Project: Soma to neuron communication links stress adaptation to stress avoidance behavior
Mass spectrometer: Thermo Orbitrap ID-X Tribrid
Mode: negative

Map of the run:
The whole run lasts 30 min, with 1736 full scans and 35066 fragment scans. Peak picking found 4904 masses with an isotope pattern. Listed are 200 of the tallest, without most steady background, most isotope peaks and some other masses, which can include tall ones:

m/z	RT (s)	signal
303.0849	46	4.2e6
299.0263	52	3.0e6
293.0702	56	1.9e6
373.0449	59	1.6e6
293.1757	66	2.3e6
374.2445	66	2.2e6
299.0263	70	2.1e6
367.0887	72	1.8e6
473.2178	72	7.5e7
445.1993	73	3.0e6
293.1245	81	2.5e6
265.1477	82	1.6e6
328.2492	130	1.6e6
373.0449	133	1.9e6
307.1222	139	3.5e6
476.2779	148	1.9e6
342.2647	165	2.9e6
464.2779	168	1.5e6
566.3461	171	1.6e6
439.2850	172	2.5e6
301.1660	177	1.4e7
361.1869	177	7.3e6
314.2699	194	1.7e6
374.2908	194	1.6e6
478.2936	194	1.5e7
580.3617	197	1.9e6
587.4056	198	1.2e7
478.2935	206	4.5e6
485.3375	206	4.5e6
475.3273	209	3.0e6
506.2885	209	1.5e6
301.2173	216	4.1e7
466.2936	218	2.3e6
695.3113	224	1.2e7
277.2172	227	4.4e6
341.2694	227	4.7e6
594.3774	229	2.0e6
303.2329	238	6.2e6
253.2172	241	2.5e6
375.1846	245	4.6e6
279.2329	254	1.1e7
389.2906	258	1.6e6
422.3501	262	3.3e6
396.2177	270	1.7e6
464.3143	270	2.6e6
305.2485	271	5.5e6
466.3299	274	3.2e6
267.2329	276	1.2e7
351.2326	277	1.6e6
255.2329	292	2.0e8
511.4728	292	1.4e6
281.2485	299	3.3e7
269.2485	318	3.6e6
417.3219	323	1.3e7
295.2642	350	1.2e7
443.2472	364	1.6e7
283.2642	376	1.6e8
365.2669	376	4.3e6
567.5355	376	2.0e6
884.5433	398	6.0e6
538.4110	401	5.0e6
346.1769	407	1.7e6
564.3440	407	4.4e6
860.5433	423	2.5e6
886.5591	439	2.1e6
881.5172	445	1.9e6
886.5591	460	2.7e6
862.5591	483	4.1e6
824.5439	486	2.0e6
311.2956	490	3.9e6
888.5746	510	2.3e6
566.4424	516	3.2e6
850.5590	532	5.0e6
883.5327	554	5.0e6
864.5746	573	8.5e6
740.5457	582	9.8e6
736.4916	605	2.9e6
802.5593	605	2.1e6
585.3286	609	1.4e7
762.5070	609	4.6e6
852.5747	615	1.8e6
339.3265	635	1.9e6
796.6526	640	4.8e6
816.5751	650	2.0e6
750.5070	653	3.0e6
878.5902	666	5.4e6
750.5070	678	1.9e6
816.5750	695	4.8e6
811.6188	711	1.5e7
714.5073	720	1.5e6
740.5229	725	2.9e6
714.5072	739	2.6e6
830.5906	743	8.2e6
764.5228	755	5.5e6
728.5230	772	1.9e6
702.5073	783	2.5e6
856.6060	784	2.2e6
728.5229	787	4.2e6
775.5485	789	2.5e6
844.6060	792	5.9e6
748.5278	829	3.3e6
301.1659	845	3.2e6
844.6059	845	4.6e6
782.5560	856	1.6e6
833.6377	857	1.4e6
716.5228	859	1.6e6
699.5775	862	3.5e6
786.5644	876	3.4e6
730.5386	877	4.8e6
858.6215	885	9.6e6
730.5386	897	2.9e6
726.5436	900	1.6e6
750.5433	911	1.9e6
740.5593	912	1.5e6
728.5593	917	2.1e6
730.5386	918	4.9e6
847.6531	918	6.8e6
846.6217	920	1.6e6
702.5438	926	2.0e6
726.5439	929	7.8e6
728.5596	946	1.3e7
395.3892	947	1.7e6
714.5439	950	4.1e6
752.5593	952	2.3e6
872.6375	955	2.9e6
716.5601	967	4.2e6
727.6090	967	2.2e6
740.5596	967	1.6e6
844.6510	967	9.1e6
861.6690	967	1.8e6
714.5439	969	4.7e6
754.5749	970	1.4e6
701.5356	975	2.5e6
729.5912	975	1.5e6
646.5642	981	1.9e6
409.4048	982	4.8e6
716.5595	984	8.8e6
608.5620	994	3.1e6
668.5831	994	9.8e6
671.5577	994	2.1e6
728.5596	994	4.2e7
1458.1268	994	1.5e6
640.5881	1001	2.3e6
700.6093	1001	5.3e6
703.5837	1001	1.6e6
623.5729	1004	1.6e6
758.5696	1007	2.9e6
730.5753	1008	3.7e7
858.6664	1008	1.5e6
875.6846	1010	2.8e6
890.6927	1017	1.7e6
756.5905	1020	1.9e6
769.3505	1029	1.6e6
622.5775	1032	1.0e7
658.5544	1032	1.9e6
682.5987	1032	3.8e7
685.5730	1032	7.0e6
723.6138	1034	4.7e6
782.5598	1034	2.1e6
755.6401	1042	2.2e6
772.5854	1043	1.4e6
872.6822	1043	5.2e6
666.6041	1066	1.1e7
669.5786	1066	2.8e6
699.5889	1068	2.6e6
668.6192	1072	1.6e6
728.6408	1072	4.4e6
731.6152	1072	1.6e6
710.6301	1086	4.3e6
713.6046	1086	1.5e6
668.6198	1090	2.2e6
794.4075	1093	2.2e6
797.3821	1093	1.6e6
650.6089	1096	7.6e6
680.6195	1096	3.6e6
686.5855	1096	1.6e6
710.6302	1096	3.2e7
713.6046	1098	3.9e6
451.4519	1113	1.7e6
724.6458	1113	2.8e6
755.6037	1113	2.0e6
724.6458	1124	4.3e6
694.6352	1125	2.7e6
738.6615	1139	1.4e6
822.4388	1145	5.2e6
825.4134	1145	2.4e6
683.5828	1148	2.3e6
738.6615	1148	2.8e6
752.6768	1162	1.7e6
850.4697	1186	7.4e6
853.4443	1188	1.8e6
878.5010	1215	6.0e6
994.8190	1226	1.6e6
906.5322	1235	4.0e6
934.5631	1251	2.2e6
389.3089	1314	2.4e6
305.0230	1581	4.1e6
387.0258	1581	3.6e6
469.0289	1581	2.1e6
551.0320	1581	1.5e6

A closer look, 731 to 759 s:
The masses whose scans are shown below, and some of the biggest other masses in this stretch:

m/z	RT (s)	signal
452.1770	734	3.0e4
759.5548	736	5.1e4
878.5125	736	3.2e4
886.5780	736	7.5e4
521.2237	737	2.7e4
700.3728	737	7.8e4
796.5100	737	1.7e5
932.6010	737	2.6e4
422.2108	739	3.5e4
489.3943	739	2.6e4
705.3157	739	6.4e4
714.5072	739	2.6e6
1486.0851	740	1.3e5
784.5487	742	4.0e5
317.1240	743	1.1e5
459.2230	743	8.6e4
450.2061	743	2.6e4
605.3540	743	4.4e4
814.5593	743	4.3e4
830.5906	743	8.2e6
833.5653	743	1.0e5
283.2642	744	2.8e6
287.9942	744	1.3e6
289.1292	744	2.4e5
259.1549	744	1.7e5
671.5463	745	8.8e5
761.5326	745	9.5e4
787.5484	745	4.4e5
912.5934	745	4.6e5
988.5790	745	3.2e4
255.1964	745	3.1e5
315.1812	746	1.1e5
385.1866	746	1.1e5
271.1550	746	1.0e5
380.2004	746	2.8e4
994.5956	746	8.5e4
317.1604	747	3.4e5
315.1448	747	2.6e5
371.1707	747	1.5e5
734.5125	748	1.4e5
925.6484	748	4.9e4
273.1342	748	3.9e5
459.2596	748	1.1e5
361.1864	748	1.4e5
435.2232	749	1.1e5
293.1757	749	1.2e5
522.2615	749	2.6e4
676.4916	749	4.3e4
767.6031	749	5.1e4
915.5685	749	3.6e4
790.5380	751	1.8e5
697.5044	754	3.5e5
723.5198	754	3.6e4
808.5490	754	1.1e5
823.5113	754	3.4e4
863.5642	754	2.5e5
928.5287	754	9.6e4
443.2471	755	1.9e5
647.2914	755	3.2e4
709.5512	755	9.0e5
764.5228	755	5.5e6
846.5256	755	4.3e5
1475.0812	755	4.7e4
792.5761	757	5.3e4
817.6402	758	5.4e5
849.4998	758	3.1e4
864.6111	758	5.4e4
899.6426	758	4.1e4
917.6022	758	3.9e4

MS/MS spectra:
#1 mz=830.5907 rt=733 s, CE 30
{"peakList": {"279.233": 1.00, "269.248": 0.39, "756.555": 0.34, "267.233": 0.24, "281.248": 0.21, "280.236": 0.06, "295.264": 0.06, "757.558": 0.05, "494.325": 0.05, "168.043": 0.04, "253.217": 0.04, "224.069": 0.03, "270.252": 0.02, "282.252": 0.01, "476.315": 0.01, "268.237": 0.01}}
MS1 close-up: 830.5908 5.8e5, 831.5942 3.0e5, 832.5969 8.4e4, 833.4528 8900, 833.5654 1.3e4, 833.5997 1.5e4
phosphatidylcholine; PC 35:2; C43H82NO8P; [M+CH3COO]-. Only the total of carbons and double bonds is known.
Annotated peaks: 267.233 = C17H31O2-; 269.248 = C17H33O2-; 279.233 = C18H31O2-; 281.248 = C18H33O2-; 295.264 = C19H35O2-; 494.325 = C24H49NO7P-; 756.555 = C42H79NO8P- (loss of C3H6O2)

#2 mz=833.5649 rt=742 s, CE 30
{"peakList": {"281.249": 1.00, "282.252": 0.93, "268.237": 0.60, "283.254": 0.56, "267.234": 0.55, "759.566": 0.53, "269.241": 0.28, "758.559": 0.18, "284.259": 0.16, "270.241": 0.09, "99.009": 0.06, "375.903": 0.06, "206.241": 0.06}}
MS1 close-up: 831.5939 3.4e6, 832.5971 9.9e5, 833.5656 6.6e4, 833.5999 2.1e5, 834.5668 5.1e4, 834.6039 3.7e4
Appears at about the same time as scan 1, and together they fit one molecule, C43H82NO8P, as [M+CH3COO]- there and [M+NO3]- here. Without that clue: Losses from the precursor: C2H2O3 to 759.566. Formula: undetermined. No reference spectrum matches. The spectrum may be mixed.

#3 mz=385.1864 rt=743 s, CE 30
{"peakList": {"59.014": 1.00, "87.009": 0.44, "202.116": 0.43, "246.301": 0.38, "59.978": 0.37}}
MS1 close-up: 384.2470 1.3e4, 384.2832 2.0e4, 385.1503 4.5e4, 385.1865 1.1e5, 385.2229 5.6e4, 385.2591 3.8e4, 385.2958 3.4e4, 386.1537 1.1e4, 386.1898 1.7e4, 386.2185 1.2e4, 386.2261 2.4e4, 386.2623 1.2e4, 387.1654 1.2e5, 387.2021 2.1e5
Tentative composition C19H29O8-. The spectrum may be mixed.
Annotated peaks: 59.014 = C2H3O2-; 87.009 = C3H3O3-

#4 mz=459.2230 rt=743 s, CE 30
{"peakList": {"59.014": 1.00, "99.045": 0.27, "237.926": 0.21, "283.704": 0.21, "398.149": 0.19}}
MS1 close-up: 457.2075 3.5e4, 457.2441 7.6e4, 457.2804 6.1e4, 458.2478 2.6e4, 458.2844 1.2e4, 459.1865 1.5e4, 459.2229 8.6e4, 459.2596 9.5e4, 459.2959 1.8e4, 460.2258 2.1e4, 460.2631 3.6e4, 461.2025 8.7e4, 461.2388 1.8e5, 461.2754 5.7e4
Tentative composition C22H35O10-. The spectrum may be mixed.
Annotated peaks: 59.014 = C2H3O2-; 99.045 = C5H7O2-

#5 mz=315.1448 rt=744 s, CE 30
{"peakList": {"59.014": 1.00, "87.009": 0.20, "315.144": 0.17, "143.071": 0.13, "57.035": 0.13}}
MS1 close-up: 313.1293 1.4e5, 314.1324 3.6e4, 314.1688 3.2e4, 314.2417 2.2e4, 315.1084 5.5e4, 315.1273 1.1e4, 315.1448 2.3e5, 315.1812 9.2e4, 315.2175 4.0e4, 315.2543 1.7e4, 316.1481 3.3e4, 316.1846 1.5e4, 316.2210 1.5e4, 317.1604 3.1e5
Tentative composition C15H23O7-. This scan alone may not settle the call.
Annotated peaks: 57.035 = C3H5O-; 59.014 = C2H3O2-; 87.009 = C3H3O3-; 143.071 = C7H11O3- (loss of C8H12O4); 315.144 = C15H23O7- precursor

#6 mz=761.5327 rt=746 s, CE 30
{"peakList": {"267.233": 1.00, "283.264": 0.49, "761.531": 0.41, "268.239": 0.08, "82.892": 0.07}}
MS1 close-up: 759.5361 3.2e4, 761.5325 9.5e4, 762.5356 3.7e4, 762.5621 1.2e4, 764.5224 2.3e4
C41H78O10P-; most likely C41H79O10P as [M-H]-. No structure assigned. Likely class: Glycerophospholipids.
Annotated peaks: 267.233 = C17H31O2-; 283.264 = C18H35O2-; 761.531 = C41H78O10P- precursor

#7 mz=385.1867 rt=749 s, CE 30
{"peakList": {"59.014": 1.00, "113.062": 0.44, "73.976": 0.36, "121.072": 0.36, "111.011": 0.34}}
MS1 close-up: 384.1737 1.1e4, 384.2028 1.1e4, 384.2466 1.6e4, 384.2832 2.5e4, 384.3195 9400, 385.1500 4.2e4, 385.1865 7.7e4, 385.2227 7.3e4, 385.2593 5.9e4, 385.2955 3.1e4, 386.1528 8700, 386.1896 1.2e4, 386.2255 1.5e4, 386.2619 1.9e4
Tentative composition C19H29O8-. This scan alone may not settle the call. The spectrum may be mixed.

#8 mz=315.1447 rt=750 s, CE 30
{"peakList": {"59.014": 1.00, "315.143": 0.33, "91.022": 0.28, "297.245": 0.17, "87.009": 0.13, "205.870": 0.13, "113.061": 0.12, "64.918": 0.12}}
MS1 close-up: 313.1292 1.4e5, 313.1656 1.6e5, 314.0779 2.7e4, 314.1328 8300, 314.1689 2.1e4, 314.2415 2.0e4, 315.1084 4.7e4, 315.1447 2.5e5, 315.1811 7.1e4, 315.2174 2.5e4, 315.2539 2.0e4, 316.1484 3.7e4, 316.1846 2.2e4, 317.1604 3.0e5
Tentative composition C15H23O7-. This scan alone may not settle the call.
Annotated peaks: 59.014 = C2H3O2-; 87.009 = C3H3O3-; 113.061 = C6H9O2-; 315.143 = C15H23O7- precursor

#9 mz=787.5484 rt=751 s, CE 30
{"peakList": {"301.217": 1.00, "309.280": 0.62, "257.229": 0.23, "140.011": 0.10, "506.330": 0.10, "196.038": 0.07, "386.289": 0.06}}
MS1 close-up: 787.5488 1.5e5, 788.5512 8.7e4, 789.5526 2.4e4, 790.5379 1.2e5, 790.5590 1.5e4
Tentative composition C43H80O10P-.
Annotated peaks: 140.011 = C6H4O4-•; 301.217 = C20H29O2-; 309.280 = C20H37O2-

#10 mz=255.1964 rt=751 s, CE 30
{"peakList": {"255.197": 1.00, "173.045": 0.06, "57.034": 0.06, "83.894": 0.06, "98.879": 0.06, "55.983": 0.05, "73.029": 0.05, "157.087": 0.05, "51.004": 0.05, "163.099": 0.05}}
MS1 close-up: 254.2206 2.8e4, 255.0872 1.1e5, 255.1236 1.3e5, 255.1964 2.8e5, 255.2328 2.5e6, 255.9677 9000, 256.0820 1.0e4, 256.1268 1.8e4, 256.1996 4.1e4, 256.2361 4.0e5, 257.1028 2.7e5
Tentative composition C15H27O3-. The spectrum may be mixed.

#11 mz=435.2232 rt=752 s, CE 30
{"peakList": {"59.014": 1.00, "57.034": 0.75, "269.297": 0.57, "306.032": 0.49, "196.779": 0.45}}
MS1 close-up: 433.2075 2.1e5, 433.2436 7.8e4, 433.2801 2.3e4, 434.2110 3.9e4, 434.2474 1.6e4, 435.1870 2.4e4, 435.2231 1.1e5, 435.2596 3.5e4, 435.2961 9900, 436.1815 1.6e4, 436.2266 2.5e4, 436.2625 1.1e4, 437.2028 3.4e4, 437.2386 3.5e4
Tentative composition C20H35O10-.
Annotated peaks: 57.034 = C3H5O-; 59.014 = C2H3O2-

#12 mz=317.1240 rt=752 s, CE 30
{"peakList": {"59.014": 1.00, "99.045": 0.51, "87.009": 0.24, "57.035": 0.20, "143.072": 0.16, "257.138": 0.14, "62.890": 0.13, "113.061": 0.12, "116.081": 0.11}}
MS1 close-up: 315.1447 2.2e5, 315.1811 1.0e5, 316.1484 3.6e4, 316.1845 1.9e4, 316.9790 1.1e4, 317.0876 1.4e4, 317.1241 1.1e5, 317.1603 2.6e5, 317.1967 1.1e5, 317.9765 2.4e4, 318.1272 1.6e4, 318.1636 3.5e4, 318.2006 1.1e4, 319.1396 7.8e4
Tentative composition C14H21O8-. The spectrum may be mixed.
Annotated peaks: 57.035 = C3H5O-; 59.014 = C2H3O2-; 87.009 = C3H3O3-; 99.045 = C5H7O2-; 113.061 = C6H9O2-; 143.072 = C7H11O3- (loss of C7H10O5)

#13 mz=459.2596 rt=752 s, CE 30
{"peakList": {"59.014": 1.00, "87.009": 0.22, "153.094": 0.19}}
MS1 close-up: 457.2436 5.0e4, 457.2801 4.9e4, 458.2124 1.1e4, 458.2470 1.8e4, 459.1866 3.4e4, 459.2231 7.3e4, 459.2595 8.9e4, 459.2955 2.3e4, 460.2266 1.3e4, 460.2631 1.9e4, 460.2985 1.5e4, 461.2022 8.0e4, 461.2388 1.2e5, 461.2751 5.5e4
Tentative composition C23H39O9-. This scan alone may not settle the call. The spectrum may be mixed.
Annotated peaks: 59.014 = C2H3O2-; 87.009 = C3H3O3-

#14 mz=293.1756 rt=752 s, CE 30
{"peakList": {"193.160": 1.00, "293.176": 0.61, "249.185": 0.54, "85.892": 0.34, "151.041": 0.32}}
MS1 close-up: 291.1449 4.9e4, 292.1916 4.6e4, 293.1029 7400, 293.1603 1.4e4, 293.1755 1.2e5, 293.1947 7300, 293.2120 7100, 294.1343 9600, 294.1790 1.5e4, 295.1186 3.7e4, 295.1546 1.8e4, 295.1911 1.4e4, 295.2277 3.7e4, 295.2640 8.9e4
C17H25O4-; most likely C17H26O4 as [M-H]-. No structure assigned.
Annotated peaks: 151.041 = C8H7O3- (loss of C9H18O); 193.160 = C13H21O- (loss of C4H4O3); 249.185 = C16H25O2- (loss of CO2); 293.176 = C17H25O4- precursor
Structure candidates for C17H26O4 [M-H]-, most likely first: CC(C(=O)O)C(=O)OC1(C(C)C)C2CC3CC(C2)CC1C3 9%; CC(C(=O)O)C(=O)OC1(C(C)C)CC2CC1C1CCCC21 5%; CC(C(=O)O)C(=O)OC(C)(C)C1CC2CC1C1CCCC21 3%; other 83%

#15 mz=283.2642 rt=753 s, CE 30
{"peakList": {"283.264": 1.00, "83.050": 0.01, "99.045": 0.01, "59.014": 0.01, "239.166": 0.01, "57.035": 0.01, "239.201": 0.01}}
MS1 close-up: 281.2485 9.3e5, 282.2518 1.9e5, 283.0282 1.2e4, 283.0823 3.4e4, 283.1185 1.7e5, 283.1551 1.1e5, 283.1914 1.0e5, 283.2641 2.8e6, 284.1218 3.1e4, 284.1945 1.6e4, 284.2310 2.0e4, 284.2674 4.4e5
Ion formula C18H35O2-; adduct and structure open. Likely class: Fatty Acyls. May be an in-source fragment.
Annotated peaks: 57.035 = C3H5O-; 59.014 = C2H3O2-; 83.050 = C5H7O-; 99.045 = C5H7O2- (loss of C13H28); 239.201 = C15H27O2- (loss of C3H8); 283.264 = C18H35O2- precursor

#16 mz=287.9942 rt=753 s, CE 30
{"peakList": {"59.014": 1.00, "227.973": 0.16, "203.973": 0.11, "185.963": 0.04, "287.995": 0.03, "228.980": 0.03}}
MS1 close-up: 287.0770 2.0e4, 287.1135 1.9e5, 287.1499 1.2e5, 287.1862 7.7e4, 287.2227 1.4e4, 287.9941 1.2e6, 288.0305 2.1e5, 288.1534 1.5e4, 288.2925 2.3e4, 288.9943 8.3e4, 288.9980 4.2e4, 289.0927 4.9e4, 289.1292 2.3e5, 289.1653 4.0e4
Losses from the precursor: C2H4O2 to 227.973. Ranked ion formulas (unconfirmed): C6H11NO8PS- 0.14. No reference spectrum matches.

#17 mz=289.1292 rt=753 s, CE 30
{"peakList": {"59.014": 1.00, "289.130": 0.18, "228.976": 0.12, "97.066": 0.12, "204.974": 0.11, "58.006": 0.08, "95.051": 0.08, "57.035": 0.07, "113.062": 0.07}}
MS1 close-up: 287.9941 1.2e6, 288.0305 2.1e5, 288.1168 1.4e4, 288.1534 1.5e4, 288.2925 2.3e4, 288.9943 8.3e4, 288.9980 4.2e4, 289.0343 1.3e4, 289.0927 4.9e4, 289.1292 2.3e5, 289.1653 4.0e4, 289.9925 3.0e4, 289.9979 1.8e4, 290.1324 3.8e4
Tentative composition C13H21O7-.
Annotated peaks: 57.035 = C3H5O-; 59.014 = C2H3O2-; 95.051 = C6H7O- (loss of C7H14O6); 97.066 = C6H9O- (loss of C7H12O6); 113.062 = C6H9O2- (loss of C7H12O5); 289.130 = C13H21O7- precursor

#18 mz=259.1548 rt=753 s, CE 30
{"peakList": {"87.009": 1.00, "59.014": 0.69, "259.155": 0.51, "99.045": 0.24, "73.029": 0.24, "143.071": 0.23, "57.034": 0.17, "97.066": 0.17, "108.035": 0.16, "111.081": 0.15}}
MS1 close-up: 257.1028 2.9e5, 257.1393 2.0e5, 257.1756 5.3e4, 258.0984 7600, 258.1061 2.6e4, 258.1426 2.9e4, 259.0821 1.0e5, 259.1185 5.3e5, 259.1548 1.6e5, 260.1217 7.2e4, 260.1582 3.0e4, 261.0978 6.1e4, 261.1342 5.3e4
Ion formula C13H23O5-; adduct and structure open.
Annotated peaks: 57.034 = C3H5O-; 59.014 = C2H3O2-; 73.029 = C3H5O2- (loss of C10H18O3); 87.009 = C3H3O3- (loss of C10H20O2); 97.066 = C6H9O- (loss of C7H14O4); 99.045 = C5H7O2- (loss of C8H16O3); 111.081 = C7H11O- (loss of C6H12O4); 143.071 = C7H11O3- (loss of C6H12O2); 259.155 = C13H23O5- precursor

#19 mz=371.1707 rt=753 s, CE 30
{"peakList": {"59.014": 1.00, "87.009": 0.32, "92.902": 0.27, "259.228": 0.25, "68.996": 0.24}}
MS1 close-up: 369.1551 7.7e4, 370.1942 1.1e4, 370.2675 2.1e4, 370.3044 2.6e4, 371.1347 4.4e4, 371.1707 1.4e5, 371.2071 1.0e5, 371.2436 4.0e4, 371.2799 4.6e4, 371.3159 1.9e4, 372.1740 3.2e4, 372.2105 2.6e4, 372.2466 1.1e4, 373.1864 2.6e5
Ion formula C18H27O8-; adduct and structure open.
Annotated peaks: 59.014 = C2H3O2-; 87.009 = C3H3O3-

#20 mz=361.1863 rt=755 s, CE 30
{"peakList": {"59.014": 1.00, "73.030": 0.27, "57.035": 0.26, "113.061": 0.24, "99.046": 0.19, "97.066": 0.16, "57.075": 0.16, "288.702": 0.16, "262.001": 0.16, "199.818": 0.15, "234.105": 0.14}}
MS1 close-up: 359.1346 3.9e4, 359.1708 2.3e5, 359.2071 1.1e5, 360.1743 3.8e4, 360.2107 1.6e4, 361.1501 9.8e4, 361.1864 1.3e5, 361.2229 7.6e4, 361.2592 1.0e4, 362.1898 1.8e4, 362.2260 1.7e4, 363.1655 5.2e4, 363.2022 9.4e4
Ion formula C17H29O8-; adduct and structure open.
Annotated peaks: 57.035 = C3H5O-; 59.014 = C2H3O2-; 73.030 = C3H5O2-; 97.066 = C6H9O-; 99.046 = C5H7O2-; 113.061 = C6H9O2-

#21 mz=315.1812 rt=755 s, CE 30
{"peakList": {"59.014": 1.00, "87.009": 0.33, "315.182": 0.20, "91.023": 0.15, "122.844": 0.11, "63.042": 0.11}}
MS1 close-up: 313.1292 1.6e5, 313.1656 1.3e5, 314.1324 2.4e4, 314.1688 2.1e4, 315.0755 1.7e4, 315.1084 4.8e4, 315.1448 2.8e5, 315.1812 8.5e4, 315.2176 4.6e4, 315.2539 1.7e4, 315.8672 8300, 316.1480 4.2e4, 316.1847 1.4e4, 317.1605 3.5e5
Ion formula C16H27O6-; adduct and structure open.
Annotated peaks: 59.014 = C2H3O2-; 87.009 = C3H3O3-; 315.182 = C16H27O6- precursor

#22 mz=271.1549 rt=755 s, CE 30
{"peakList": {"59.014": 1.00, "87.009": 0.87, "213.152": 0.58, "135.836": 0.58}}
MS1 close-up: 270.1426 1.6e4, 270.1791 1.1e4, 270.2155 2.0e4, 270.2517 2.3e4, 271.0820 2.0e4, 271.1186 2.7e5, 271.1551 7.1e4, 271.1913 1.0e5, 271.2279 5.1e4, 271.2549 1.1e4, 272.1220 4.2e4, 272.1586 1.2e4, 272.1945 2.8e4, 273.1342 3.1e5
Ion formula C14H23O5-; adduct and structure open.
Annotated peaks: 59.014 = C2H3O2-; 87.009 = C3H3O3- (loss of C11H20O2)

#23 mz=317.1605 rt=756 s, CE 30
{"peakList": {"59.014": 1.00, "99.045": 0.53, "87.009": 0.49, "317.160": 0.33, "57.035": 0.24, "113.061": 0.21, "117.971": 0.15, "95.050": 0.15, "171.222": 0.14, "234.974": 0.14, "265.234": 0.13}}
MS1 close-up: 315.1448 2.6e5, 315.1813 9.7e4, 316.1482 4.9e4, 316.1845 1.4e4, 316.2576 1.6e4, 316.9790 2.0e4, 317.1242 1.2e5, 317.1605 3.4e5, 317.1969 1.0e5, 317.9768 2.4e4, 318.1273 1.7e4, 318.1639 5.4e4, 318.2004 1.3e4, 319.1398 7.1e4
Ion formula C15H25O7-; adduct and structure open.
Annotated peaks: 57.035 = C3H5O-; 59.014 = C2H3O2-; 87.009 = C3H3O3-; 95.050 = C6H7O-; 99.045 = C5H7O2-; 113.061 = C6H9O2-; 317.160 = C15H25O7- precursor

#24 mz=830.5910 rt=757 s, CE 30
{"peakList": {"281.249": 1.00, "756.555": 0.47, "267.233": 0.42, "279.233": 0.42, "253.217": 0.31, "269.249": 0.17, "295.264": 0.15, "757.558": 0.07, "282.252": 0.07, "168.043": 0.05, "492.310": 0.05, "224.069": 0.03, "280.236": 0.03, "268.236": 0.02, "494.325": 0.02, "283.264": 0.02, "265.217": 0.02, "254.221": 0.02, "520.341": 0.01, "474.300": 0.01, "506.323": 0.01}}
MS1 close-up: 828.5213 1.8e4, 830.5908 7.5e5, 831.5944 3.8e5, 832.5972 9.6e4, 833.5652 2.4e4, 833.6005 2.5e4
Lipid: PC 35:2 (C43H82NO8P, [M+CH3COO]-).
Annotated peaks: 168.043 = C4H11NO4P-; 253.217 = C16H29O2-; 267.233 = C17H31O2-; 269.249 = C17H33O2-; 279.233 = C18H31O2-; 281.249 = C18H33O2-; 295.264 = C19H35O2-; 492.310 = C24H47NO7P-; 756.555 = C42H79NO8P- (loss of C3H6O2)

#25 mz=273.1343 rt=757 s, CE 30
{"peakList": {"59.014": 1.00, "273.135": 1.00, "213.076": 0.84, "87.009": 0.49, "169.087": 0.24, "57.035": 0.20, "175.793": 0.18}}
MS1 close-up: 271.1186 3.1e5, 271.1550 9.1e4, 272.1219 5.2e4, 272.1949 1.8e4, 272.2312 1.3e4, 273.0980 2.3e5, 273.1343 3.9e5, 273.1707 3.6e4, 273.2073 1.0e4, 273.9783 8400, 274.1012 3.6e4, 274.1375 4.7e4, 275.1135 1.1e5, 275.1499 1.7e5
Ion formula C13H21O6-; adduct and structure open.
Annotated peaks: 57.035 = C3H5O-; 59.014 = C2H3O2-; 87.009 = C3H3O3- (loss of C10H18O3); 169.087 = C9H13O3- (loss of C4H8O3); 213.076 = C10H13O5- (loss of C3H8O); 273.135 = C13H21O6- precursor

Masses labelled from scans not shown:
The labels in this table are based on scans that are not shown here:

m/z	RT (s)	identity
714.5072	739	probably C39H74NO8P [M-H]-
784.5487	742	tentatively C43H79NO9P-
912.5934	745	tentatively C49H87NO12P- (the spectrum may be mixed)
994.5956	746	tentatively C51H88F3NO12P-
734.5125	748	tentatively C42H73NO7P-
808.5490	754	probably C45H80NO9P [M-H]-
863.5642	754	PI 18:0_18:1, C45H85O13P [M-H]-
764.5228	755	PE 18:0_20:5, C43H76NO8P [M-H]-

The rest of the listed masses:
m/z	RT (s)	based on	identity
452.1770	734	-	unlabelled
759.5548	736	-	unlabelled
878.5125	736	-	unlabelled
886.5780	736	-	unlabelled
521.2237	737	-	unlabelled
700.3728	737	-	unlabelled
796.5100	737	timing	probably [M-H+CH3COONa]- of the molecule that gives 714.5072 (C39H74NO8P)
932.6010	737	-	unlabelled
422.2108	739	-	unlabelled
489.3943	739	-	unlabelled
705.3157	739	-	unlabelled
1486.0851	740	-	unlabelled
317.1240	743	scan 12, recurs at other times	tentatively C14H21O8- (the spectrum may be mixed) (perhaps background, or a peak's tail)
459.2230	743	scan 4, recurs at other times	tentatively C22H35O10- (the spectrum may be mixed) (perhaps background, or a peak's tail)
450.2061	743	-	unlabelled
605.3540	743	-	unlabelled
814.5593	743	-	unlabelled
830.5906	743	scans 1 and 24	PC 35:2, C43H82NO8P [M+CH3COO]-
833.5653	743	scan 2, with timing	probably [M+NO3]- of the molecule that gives 830.5906 (PC 35:2)
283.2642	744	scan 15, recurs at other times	C18H35O2- (perhaps background, or a peak's tail)
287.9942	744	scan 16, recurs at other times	unlabelled (perhaps background, or a peak's tail)
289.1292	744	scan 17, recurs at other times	tentatively C13H21O7- (perhaps background, or a peak's tail)
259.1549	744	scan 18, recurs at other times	C13H23O5- (perhaps background, or a peak's tail)
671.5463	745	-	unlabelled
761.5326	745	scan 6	probably C41H79O10P [M-H]-
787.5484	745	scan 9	tentatively C43H80O10P-
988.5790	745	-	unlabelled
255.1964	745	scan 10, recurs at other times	tentatively C15H27O3- (the spectrum may be mixed) (perhaps background, or a peak's tail)
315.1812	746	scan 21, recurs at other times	C16H27O6- (perhaps background, or a peak's tail)
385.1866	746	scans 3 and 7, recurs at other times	tentatively C19H29O8- (the spectrum may be mixed) (perhaps background, or a peak's tail)
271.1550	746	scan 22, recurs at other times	C14H23O5- (perhaps background, or a peak's tail)
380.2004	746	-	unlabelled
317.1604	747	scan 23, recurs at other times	C15H25O7- (perhaps background, or a peak's tail)
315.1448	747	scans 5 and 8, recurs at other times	tentatively C15H23O7- (perhaps background, or a peak's tail)
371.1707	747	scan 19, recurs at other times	C18H27O8- (perhaps background, or a peak's tail)
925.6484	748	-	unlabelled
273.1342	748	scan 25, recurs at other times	C13H21O6- (perhaps background, or a peak's tail)
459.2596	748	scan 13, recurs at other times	tentatively C23H39O9- (the spectrum may be mixed) (perhaps background, or a peak's tail)
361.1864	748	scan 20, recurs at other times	C17H29O8- (perhaps background, or a peak's tail)
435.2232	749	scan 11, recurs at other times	tentatively C20H35O10- (perhaps background, or a peak's tail)
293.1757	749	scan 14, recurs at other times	probably C17H26O4 [M-H]- (perhaps background, or a peak's tail)
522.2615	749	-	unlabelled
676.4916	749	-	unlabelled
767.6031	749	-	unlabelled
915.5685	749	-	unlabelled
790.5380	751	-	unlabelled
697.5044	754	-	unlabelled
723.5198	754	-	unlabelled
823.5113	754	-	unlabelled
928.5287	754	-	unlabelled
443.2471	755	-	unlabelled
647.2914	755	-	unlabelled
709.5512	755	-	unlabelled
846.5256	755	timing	probably [M-H+CH3COONa]- of the molecule that gives 764.5228 (PE 18:0_20:5)
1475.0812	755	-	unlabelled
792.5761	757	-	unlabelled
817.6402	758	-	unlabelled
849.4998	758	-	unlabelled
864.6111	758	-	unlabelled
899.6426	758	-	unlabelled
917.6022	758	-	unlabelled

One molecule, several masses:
- At 739 s, 2 masses probably come from one molecule, C39H74NO8P: 714.5072 [M-H]- and 796.5100 [M-H+CH3COONa]-.
- At 743 s, 2 masses probably come from one molecule, PC 35:2 (C43H82NO8P): 830.5906 [M+CH3COO]- and 833.5653 [M+NO3]-.
- At 755 s, 2 masses probably come from one molecule, PE 18:0_20:5 (C43H76NO8P): 764.5228 [M-H]- and 846.5256 [M-H+CH3COONa]-.